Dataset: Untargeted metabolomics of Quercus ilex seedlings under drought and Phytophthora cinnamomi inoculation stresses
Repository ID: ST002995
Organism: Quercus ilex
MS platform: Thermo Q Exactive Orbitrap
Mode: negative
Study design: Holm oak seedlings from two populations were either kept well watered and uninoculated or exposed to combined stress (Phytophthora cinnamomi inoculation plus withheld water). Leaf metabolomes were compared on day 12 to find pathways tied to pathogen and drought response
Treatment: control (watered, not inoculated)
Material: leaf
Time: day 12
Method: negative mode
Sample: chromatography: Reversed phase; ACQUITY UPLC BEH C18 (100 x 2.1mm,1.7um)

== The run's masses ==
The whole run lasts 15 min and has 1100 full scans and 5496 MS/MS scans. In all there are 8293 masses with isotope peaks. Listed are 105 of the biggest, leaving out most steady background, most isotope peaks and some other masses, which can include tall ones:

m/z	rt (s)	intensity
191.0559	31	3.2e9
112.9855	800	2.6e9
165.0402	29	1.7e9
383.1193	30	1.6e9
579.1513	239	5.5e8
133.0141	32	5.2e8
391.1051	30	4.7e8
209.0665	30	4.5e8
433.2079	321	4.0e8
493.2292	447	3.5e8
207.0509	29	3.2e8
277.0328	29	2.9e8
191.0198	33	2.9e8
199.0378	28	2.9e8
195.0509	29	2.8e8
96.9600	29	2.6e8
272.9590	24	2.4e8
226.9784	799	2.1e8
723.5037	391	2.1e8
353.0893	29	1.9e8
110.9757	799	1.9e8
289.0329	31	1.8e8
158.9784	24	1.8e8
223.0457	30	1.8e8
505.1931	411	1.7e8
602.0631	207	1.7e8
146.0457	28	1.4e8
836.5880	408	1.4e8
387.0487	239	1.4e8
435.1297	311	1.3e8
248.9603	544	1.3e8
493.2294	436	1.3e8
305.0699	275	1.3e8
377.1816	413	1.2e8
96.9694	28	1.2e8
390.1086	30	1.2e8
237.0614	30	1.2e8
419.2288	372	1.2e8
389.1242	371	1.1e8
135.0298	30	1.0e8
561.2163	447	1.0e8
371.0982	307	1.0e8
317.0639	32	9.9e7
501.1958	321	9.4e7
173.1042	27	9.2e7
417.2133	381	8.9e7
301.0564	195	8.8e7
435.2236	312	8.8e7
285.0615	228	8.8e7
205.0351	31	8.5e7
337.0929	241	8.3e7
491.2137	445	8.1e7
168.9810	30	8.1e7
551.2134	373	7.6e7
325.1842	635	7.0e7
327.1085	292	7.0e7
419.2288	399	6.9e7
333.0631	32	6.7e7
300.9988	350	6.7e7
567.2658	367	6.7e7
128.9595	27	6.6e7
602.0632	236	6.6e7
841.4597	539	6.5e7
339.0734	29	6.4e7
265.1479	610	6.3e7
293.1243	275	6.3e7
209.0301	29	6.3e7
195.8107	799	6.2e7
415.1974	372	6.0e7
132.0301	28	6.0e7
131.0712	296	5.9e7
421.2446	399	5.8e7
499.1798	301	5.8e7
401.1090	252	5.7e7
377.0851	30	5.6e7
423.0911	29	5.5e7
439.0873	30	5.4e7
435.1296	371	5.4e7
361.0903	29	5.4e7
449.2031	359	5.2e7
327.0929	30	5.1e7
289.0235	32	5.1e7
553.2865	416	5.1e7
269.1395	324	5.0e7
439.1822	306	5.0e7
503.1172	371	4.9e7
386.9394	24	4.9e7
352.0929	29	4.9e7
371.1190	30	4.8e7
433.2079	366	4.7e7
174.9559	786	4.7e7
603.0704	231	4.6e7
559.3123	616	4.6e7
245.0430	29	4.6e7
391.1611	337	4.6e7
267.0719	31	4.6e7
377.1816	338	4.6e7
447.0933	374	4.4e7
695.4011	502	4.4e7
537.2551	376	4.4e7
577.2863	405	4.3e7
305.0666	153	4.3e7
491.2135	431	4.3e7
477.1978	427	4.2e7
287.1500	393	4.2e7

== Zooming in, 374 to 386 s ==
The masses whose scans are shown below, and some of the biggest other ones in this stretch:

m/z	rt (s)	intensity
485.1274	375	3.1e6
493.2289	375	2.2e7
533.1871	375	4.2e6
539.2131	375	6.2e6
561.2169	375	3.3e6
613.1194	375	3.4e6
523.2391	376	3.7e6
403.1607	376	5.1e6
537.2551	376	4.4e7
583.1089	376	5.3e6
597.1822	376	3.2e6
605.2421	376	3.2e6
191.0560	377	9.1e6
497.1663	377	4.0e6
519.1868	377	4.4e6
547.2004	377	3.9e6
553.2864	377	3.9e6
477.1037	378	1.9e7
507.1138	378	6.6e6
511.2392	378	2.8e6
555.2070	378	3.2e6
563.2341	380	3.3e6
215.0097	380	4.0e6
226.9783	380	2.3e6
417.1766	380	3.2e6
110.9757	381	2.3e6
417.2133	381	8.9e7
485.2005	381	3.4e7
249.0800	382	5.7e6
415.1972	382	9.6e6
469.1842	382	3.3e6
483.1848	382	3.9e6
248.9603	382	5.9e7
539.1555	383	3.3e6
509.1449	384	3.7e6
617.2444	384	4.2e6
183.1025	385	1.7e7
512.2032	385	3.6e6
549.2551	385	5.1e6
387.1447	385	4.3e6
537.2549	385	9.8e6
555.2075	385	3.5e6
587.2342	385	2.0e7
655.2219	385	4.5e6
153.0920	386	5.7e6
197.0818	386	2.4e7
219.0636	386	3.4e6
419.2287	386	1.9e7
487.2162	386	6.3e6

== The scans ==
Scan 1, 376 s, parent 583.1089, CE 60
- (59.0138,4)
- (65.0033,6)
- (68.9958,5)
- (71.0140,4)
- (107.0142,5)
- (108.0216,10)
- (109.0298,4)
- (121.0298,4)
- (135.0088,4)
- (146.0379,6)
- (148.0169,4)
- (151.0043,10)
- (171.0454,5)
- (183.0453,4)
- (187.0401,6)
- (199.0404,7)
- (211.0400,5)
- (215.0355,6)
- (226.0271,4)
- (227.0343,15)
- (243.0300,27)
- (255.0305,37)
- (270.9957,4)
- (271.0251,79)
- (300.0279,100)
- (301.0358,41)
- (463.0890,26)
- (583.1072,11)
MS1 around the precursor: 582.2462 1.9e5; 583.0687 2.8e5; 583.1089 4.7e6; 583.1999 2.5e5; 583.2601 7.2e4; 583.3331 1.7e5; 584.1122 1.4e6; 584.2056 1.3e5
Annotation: Likely formula C28H24O14 ([M-H]-, ion C28H23O14-). (p = 0.97).
Ranked candidates for C28H24O14 [M-H]-: quercetin 3-(6''-p-hydroxybenzoylgalactoside), O=C(OCC1OC(Oc2c(-c3ccc(O)c(O)c3)oc3cc(O)cc(O)c3c2=O)C(O)C(O)C1O)c1ccc(O)cc1: 0.14; O=C(OC1C(Oc2c(-c3ccc(O)c(O)c3)oc3cc(O)cc(O)c3c2=O)OC(CO)C(O)C1O)c1ccc(O)cc1 (in silico): 0.12; none of these: 0.74
Peak assignments: 59.0138 C2H3O2-; 65.0033 C4HO-; 108.0216 C6H4O2-•; 109.0298 C6H5O2-; 121.0298 C7H5O2-; 171.0454 C11H7O2-; 183.0453 C12H7O2-; 187.0401 C11H7O3-; 199.0404 C12H7O3-; 211.0400 C13H7O3-; 215.0355 C12H7O4-; 227.0343 C13H7O4-; 243.0300 C13H7O5-; 300.0279 C15H8O7-•; 301.0358 C15H9O7-; 463.0890 C21H19O12- loss of C7H4O2; 583.1072 precursor

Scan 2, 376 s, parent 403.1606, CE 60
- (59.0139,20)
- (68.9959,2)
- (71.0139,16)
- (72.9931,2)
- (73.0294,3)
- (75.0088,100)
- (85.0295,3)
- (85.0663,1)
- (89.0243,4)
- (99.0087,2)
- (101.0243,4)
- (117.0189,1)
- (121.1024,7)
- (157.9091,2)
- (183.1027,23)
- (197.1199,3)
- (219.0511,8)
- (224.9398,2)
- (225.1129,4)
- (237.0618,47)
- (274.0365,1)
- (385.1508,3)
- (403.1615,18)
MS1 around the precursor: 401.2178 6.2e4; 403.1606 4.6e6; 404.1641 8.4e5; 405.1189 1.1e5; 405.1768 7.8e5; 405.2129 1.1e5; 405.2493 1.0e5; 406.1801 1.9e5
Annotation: Likely formula C18H28O10 ([M-H]-, ion C18H27O10-). (p = 0.97).
Peak assignments: 59.0139 C2H3O2-; 71.0139 C3H3O2-; 75.0088 C2H3O3-; 101.0243 C4H5O3-; 121.1024 C9H13-; 183.1027 C10H15O3-; 219.0511 C8H11O7- loss of C10H16O3; 225.1129 C12H17O4- loss of C6H10O6; 237.0618 C8H13O8- loss of C10H14O2; 403.1615 precursor

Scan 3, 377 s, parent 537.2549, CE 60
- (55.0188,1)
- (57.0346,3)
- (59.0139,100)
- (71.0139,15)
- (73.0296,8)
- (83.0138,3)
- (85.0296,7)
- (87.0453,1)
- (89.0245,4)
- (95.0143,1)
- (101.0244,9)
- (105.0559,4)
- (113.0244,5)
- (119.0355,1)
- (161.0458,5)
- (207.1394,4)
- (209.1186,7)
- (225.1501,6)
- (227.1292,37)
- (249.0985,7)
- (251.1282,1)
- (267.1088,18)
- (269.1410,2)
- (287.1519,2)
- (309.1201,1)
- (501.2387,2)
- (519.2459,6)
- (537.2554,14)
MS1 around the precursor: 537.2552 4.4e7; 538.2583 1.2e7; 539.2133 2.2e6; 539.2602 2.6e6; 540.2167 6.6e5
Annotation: The ion is C24H41O13-. (p = 1.00).
Peak assignments: 59.0139 C2H3O2-; 71.0139 C3H3O2-; 73.0296 C3H5O2-; 85.0296 C4H5O2-; 89.0245 C3H5O3-; 101.0244 C4H5O3-; 113.0244 C5H5O3-; 161.0458 C6H9O5-; 209.1186 C12H17O3-; 225.1501 C13H21O3-; 227.1292 C12H19O4-; 249.0985 C10H17O7-; 267.1088 C10H19O8-; 519.2459 C24H39O12- loss of H2O; 537.2554 precursor

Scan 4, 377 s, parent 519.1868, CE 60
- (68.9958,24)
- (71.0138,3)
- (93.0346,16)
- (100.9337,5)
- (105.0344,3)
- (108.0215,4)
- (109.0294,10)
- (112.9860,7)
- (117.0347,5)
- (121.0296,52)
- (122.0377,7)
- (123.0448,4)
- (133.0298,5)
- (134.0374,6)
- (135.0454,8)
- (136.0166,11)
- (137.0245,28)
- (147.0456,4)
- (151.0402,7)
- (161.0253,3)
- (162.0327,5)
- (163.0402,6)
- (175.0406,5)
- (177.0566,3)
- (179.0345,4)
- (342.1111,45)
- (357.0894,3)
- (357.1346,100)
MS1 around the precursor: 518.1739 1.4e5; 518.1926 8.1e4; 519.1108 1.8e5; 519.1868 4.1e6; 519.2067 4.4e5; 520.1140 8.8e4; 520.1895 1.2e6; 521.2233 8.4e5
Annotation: [M-H]- of C26H32O11; a weak lead is COc1ccc(C2OCC3C(c4ccc(OC5OC(CO)C(O)C(O)C5O)c(O)c4)OCC23)cc1OC or something close to it. (p = 0.51).
Peak assignments: 93.0346 C6H5O-; 109.0294 C6H5O2-; 117.0347 C8H5O-; 121.0296 C7H5O2-; 133.0298 C8H5O2-; 135.0454 C8H7O2-; 136.0166 C7H4O3-•; 137.0245 C7H5O3-; 147.0456 C9H7O2-; 151.0402 C8H7O3-; 163.0402 C9H7O3-; 175.0406 C10H7O3-; 179.0345 C9H7O4-; 342.1111 C19H18O6-•; 357.1346 C20H21O6- loss of C6H10O5

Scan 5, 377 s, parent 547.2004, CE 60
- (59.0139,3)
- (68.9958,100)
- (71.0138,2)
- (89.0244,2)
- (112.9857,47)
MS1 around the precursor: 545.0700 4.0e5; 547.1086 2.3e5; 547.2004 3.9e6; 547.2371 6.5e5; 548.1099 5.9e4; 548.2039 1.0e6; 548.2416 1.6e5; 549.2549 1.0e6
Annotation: The ion is C22H36NaO14-. This ion alone may not settle the call. (p = 0.94).
Peak assignments: 68.9958 CH2NaO2-; 112.9857 C2H2NaO4-

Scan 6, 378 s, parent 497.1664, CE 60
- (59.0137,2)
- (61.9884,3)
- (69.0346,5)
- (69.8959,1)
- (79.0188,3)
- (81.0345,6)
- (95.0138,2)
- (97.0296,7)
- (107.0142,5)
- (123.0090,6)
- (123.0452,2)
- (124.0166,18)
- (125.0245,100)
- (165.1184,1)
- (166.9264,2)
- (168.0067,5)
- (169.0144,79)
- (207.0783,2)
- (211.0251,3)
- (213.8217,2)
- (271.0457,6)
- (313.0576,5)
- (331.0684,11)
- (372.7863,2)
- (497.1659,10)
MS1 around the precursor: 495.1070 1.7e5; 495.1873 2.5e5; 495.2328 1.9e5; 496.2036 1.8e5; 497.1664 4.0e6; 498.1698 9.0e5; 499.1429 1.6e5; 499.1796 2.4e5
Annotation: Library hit: cypellocarpin A; C23H30O12; [M-H]-; CC(C)(O)C1CC=C(C(=O)OCC2OC(Oc3cc(C(=O)O)cc(O)c3O)C(O)C(O)C2O)CC1. The isomer Eucalmaidin B (CC(C)(O)C1CC=C(C(=O)OCC2OC(Oc3c(O)cc(C(=O)O)cc3O)C(O)C(O)C2O)CC1) fits about as well.
Peak assignments: 69.0346 C4H5O-; 79.0188 C5H3O-; 81.0345 C5H5O-; 95.0138 C5H3O2-; 97.0296 C5H5O2-; 124.0166 C6H4O3-•; 125.0245 C6H5O3-; 169.0144 C7H5O5-; 497.1659 precursor

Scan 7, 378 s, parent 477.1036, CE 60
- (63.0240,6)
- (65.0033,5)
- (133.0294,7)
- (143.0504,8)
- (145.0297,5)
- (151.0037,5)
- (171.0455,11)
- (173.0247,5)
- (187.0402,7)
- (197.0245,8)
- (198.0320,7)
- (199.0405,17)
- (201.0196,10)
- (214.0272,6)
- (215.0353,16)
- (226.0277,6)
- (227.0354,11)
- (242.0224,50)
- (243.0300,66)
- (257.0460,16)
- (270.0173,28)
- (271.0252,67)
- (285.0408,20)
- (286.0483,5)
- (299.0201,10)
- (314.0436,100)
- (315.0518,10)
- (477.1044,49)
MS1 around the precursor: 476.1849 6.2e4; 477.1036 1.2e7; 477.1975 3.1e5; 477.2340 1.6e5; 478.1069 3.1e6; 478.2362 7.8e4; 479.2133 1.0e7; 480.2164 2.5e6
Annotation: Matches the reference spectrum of Isorhamnetin-3-O-glucoside. Formula C22H22O12, ion [M-H]-, structure COc1cc(-c2oc3cc(O)cc(O)c3c(=O)c2OC2OC(CO)C(O)C(O)C2O)ccc1O. Stereochemistry is not determined.
Peak assignments: 133.0294 C8H5O2-; 143.0504 C10H7O-; 145.0297 C9H5O2-; 171.0455 C11H7O2-; 187.0402 C11H7O3-; 199.0405 C12H7O3-; 215.0353 C12H7O4-; 227.0354 C13H7O4-; 243.0300 C13H7O5-; 257.0460 C14H9O5-; 285.0408 C15H9O6- loss of C7H12O6; 314.0436 C16H10O7-•; 315.0518 C16H11O7- loss of C6H10O5; 477.1044 precursor

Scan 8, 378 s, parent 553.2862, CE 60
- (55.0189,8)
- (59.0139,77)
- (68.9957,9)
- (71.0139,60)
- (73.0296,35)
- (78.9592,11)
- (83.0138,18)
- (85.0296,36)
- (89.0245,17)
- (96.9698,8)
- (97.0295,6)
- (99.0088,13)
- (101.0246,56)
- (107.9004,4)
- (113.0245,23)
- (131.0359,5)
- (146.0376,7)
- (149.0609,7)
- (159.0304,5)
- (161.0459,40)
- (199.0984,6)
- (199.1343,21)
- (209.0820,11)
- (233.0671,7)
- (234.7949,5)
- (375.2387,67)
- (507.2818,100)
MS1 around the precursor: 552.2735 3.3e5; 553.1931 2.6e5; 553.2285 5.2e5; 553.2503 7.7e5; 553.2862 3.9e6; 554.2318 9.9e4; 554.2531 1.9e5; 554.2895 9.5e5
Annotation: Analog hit: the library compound | CC(O)C=CC1C(C)CC(OC2OC(COC3OCC(O)(CO)C3O)C(O)C(O)C2O)CC1(C)C | [M+HCOO]- | delta +2.0157 | +H2. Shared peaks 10, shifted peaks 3. So [M+HCOO]- of C24H44O11. The link is tentative.
Peak assignments: 55.0189 C3H3O-; 59.0139 C2H3O2-; 71.0139 C3H3O2-; 73.0296 C3H5O2-; 83.0138 C4H3O2-; 85.0296 C4H5O2-; 89.0245 C3H5O3-; 97.0295 C5H5O2-; 99.0088 C4H3O3-; 101.0246 C4H5O3-; 113.0245 C5H5O3-; 375.2387 C19H35O7- loss of C6H10O6; 507.2818 C24H43O11- loss of CH2O2

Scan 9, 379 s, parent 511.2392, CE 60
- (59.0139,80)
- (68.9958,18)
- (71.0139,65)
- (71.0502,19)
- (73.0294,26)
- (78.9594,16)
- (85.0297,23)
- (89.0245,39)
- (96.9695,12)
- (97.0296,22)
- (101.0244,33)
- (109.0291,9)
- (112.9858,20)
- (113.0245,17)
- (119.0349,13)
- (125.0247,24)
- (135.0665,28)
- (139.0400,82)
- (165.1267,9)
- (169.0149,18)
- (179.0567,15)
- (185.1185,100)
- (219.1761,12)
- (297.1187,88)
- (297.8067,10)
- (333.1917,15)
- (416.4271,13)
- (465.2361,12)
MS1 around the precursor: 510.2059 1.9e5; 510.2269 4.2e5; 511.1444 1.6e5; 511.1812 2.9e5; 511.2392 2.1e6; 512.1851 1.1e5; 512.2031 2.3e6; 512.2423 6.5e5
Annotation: The ion is C22H39O13-. (p = 1.00).
Peak assignments: 59.0139 C2H3O2-; 71.0139 C3H3O2-; 71.0502 C4H7O-; 73.0294 C3H5O2-; 85.0297 C4H5O2-; 89.0245 C3H5O3-; 97.0296 C5H5O2-; 101.0244 C4H5O3-; 109.0291 C6H5O2-; 113.0245 C5H5O3-; 119.0349 C4H7O4-; 125.0247 C6H5O3-; 135.0665 C5H11O4-; 139.0400 C7H7O3-; 169.0149 C7H5O5-; 179.0567 C6H11O6-; 185.1185 C10H17O3-; 219.1761 C15H23O-; 297.1187 C11H21O9-; 333.1917 C16H29O7- loss of C6H10O6

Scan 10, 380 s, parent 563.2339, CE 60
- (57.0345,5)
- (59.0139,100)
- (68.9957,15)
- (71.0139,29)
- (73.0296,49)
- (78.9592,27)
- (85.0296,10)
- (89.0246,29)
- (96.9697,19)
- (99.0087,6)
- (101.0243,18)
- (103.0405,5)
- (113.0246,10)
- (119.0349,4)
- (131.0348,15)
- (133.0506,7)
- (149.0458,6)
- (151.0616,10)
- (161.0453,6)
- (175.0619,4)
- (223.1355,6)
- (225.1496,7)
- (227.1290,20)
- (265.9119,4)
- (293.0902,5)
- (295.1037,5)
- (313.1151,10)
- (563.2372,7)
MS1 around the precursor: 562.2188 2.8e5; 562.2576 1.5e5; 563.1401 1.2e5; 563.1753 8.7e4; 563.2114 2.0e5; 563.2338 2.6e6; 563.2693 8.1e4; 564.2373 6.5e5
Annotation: The ion is C25H39O14-. (p = 0.98).
Peak assignments: 57.0345 C3H5O-; 59.0139 C2H3O2-; 71.0139 C3H3O2-; 73.0296 C3H5O2-; 85.0296 C4H5O2-; 89.0246 C3H5O3-; 99.0087 C4H3O3-; 101.0243 C4H5O3-; 103.0405 C4H7O3-; 113.0246 C5H5O3-; 131.0348 C5H7O4-; 133.0506 C5H9O4-; 149.0458 C5H9O5-; 151.0616 C5H11O5-; 161.0453 C6H9O5-; 175.0619 C7H11O5-; 225.1496 C13H21O3-; 227.1290 C12H19O4-; 295.1037 C11H19O9-; 313.1151 C11H21O10-; 563.2372 precursor

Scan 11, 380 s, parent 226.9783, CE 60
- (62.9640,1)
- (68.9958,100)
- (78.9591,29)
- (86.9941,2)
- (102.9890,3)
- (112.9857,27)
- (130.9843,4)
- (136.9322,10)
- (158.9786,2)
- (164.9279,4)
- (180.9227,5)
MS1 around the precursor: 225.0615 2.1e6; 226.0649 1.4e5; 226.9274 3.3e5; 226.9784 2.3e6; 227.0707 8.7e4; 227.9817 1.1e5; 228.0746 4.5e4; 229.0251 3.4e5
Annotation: The ion is C4HF6O4-. (p = 0.98). Class: Carboxylic acids and derivatives.
Peak assignments: 68.9958 CF3- loss of C3HF3O4; 112.9857 C2F3O2- loss of C2HF3O2

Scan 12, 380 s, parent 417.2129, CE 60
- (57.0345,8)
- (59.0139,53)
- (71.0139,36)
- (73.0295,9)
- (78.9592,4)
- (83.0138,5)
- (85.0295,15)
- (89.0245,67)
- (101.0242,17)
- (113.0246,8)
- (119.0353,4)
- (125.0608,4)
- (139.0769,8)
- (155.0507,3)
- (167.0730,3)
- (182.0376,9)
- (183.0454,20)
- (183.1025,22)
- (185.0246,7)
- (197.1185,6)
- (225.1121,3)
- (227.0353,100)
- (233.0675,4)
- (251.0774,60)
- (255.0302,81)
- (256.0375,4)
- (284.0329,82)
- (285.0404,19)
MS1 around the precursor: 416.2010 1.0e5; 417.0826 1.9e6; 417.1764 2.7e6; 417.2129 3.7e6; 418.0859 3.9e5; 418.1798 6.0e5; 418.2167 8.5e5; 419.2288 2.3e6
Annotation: The ion is C20H33O9-. (p = 0.99).
Peak assignments: 57.0345 C3H5O-; 59.0139 C2H3O2-; 71.0139 C3H3O2-; 73.0295 C3H5O2-; 83.0138 C4H3O2-; 85.0295 C4H5O2-; 89.0245 C3H5O3-; 101.0242 C4H5O3-; 113.0246 C5H5O3-; 119.0353 C4H7O4-; 139.0769 C8H11O2-; 183.0454 C12H7O2-; 183.1025 C10H15O3-; 197.1185 C11H17O3-; 227.0353 C13H7O4-; 251.0774 C9H15O8- loss of C11H18O

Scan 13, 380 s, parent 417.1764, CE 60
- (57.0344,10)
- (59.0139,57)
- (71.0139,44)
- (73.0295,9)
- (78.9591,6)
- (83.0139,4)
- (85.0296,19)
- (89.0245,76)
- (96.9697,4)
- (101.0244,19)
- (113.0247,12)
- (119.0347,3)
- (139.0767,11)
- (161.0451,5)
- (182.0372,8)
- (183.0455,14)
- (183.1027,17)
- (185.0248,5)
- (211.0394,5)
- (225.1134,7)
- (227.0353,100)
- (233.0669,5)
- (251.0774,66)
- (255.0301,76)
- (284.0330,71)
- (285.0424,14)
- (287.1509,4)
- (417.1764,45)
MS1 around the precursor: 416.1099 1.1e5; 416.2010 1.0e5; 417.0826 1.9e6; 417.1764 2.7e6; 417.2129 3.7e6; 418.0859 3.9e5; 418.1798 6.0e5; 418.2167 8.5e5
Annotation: Ion formula probably C19H29O10-. (p = 0.76) The spectrum may be mixed.
Peak assignments: 57.0344 C3H5O-; 59.0139 C2H3O2-; 71.0139 C3H3O2-; 73.0295 C3H5O2-; 83.0139 C4H3O2-; 85.0296 C4H5O2-; 89.0245 C3H5O3-; 101.0244 C4H5O3-; 113.0247 C5H5O3-; 139.0767 C8H11O2-; 161.0451 C6H9O5-; 183.0455 C12H7O2-; 183.1027 C10H15O3-; 211.0394 C13H7O3-; 225.1134 C12H17O4- loss of C7H12O6; 227.0353 C13H7O4-; 233.0669 C9H13O7- loss of C10H16O3; 251.0774 C9H15O8- loss of C10H14O2; 287.1509 C14H23O6- loss of C5H6O4; 417.1764 precursor

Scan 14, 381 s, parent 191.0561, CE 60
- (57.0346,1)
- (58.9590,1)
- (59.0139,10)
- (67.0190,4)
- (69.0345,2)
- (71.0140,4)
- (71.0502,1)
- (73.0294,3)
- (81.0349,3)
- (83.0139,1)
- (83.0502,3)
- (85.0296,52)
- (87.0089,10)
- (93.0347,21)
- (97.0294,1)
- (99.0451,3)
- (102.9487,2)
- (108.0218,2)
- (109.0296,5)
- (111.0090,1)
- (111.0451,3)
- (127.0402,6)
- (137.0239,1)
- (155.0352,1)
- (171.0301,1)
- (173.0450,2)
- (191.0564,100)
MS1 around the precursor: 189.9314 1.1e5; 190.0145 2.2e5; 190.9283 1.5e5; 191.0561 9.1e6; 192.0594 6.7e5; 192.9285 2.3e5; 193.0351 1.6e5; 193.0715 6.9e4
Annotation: [M-H]-, C7H12O6, O=C(O)C1(O)CC(O)C(O)C(O)C1, Quinic acid [level 2].
Peak assignments: 57.0346 C3H5O- loss of C4H6O5; 59.0139 C2H3O2- acetate or sugar cross-ring ion; 67.0190 C4H3O- loss of C3H8O5; 69.0345 C4H5O- loss of C3H6O5; 71.0140 C3H3O2- loss of C4H8O4; 73.0294 C3H5O2- loss of C4H6O4; 81.0349 C5H5O- loss of C2H6O5; 83.0502 C5H7O- loss of C2H4O5; 85.0296 C4H5O2- loss of C3H6O4; 87.0089 C3H3O3- loss of C4H8O3; 93.0347 C6H5O-; 97.0294 C5H5O2- loss of C2H6O4; 99.0451 C5H7O2- loss of C2H4O4; 109.0296 C6H5O2-; 111.0451 C6H7O2- loss of CH4O4; 127.0402 C6H7O3- loss of CH2O2 + H2O; 137.0239 C7H5O3- loss of 3 H2O; 173.0450 C7H9O5- loss of H2O; 191.0564 precursor

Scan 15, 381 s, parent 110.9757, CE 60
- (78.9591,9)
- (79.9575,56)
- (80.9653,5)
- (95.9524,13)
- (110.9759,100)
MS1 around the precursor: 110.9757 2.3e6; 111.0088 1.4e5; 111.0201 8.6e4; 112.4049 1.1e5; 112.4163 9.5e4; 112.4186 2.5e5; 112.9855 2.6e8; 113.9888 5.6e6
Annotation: [M-H]- of CH4O4S, probably Methyl bisulfate, COS(=O)(=O)O. (p = 0.81).
Ranked candidates for CH4O4S [M-H]-: Methyl bisulfate, COS(=O)(=O)O: 0.81; none of these: 0.19
Peak assignments: 80.9653 HO3S- loss of CH2O; 110.9759 precursor

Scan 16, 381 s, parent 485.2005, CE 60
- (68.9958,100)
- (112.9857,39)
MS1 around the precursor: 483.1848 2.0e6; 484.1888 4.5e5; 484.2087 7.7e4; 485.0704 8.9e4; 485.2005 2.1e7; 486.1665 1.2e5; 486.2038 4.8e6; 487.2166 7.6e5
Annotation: The ion is C21H34NaO11-. This ion alone may not settle the call. (p = 0.97).
Peak assignments: 68.9958 CH2NaO2-; 112.9857 C2H2NaO4-

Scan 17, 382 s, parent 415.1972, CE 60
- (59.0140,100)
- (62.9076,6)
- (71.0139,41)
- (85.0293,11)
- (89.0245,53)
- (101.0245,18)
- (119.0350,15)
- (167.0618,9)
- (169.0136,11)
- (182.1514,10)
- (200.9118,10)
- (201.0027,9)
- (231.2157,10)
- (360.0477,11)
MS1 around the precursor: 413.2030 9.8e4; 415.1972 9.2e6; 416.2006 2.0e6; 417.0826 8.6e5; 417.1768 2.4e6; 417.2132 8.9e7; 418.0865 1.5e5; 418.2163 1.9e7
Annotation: The ion is C20H31O9-. (p = 1.00).
Peak assignments: 59.0140 C2H3O2-; 71.0139 C3H3O2-; 85.0293 C4H5O2-; 89.0245 C3H5O3-; 101.0245 C4H5O3-; 119.0350 C4H7O4-; 169.0136 C7H5O5-

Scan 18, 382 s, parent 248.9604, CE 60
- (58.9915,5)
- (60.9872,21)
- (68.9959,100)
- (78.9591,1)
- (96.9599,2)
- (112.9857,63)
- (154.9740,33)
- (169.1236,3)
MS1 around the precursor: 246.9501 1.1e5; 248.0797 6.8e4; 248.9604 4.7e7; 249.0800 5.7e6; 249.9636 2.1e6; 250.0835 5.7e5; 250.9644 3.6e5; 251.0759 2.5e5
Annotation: The ion is C4F6NaO4-. This ion alone may not settle the call. (p = 0.96).
Peak assignments: 68.9959 CF3- loss of C3F3NaO4; 112.9857 C2F3O2- loss of C2F3NaO2; 154.9740 C2F4NaO2- loss of C2F2O2

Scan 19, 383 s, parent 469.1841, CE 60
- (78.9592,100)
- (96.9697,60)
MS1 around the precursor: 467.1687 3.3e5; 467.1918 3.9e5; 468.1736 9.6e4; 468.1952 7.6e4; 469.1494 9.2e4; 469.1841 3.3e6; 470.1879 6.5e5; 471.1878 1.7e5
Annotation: Likely formula C19H35O11P ([M-H]-, ion C19H34O11P-). (p = 0.73).
Peak assignments: 78.9592 O3P-; 96.9697 H2O4P-

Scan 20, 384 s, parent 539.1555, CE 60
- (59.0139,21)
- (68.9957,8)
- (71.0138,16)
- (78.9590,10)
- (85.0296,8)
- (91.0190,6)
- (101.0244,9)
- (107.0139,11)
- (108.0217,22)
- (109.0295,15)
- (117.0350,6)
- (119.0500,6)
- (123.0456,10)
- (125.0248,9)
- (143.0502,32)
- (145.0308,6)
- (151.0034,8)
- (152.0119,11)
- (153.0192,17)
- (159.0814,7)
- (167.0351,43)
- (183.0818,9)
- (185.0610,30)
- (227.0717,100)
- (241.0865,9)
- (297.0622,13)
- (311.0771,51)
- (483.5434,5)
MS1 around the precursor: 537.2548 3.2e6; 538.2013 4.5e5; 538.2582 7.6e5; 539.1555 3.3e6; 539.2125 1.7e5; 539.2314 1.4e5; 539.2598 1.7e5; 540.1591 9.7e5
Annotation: The ion is C28H27O11-. (p = 0.99). Class: Stilbenes.
Peak assignments: 59.0139 C2H3O2-; 71.0138 C3H3O2-; 85.0296 C4H5O2-; 101.0244 C4H5O3-; 108.0217 C6H4O2-•; 109.0295 C6H5O2-; 117.0350 C8H5O-; 119.0500 C8H7O-; 123.0456 C7H7O2-; 125.0248 C6H5O3-; 143.0502 C10H7O-; 152.0119 C7H4O4-•; 153.0192 C7H5O4-; 159.0814 C11H11O-; 167.0351 C8H7O4-; 183.0818 C13H11O-; 185.0610 C12H9O2-; 227.0717 C14H11O3-; 241.0865 C15H13O3-; 297.0622 C13H13O8-; 311.0771 C14H15O8-

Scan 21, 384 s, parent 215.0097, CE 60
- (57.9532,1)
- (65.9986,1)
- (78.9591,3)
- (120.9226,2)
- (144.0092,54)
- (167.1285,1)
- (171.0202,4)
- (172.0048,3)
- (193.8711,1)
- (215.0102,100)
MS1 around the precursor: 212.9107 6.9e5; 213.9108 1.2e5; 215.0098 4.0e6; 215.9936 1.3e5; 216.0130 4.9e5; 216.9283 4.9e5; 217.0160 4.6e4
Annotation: Likely formula C10H4N2O4 ([M-H]-, ion C10H3N2O4-). (p = 0.99).
Ranked candidates for C10H4N2O4 [M-H]-: pyrrolo[3,4-f]isoindole-1,3,5,7-tetrone, O=c1[nH]c(=O)c2cc3c(=O)[nH]c(=O)c3cc12: 0.49; pyrrolo[3,4-e]isoindole-1,3,6,8-tetrone, O=c1[nH]c(=O)c2c1ccc1c(=O)[nH]c(=O)c12: 0.11; 3,5-diiminofuro[3,4-f][2]benzofuran-1,7-dione, N=c1oc(=O)c2cc3c(=O)oc(=N)c3cc12: 0.04; none of these: 0.36

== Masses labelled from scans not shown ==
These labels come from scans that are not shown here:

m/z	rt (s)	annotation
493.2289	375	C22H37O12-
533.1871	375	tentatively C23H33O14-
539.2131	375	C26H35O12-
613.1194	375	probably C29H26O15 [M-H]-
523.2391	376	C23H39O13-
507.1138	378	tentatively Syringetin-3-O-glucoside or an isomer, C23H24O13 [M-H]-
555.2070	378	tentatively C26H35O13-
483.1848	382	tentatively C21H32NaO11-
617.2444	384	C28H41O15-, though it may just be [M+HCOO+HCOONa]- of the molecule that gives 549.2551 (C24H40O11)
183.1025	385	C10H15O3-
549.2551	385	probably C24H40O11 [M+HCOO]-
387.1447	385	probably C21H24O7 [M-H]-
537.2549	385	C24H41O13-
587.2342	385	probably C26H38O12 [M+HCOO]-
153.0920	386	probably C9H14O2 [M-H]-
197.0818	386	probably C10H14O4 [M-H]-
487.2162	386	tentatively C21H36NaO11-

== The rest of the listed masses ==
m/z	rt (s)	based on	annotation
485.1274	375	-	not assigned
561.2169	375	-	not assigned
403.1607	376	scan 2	probably C18H28O10 [M-H]-
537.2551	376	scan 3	C24H41O13-
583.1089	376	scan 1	probably C28H24O14 [M-H]-
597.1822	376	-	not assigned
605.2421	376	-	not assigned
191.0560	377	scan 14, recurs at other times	putatively Quinic acid, C7H12O6 [M-H]- (perhaps background, or a peak's tail)
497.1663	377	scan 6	putatively cypellocarpin A or an isomer, C23H30O12 [M-H]-
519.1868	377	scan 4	tentatively COc1ccc(C2OCC3C(c4ccc(OC5OC(CO)C(O)C(O)C5O)c(O)c4)OCC23)cc1OC or an isomer, C26H32O11 [M-H]-
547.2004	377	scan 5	probably C22H36NaO14-
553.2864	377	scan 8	probably C24H44O11 [M+HCOO]-
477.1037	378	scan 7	putatively Isorhamnetin-3-O-glucoside or an isomer, C22H22O12 [M-H]-
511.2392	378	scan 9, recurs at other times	C22H39O13- (perhaps background, or a peak's tail)
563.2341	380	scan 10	C25H39O14-
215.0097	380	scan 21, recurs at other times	probably C10H4N2O4 [M-H]- (perhaps background, or a peak's tail)
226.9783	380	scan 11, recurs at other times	C4HF6O4- (perhaps background, or a peak's tail)
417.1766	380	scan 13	tentatively C19H29O10- (the spectrum may be mixed)
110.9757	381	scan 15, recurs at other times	likely Methyl bisulfate, CH4O4S [M-H]- (perhaps background, or a peak's tail)
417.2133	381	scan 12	C20H33O9-
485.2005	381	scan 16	probably C21H34NaO11-
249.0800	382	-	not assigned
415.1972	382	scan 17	C20H31O9-
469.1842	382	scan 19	probably C19H35O11P [M-H]-
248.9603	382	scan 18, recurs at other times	probably C4F6NaO4- (perhaps background, or a peak's tail)
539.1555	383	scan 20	C28H27O11-
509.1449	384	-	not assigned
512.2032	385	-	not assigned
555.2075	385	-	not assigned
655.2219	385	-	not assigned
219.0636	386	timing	probably [M+Na-2H]- of the molecule that gives 197.0818 (C10H14O4)
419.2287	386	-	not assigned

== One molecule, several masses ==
- At 386 s, 2 masses probably come from one molecule, C10H14O4: 197.0818 [M-H]- and 219.0636 [M+Na-2H]-.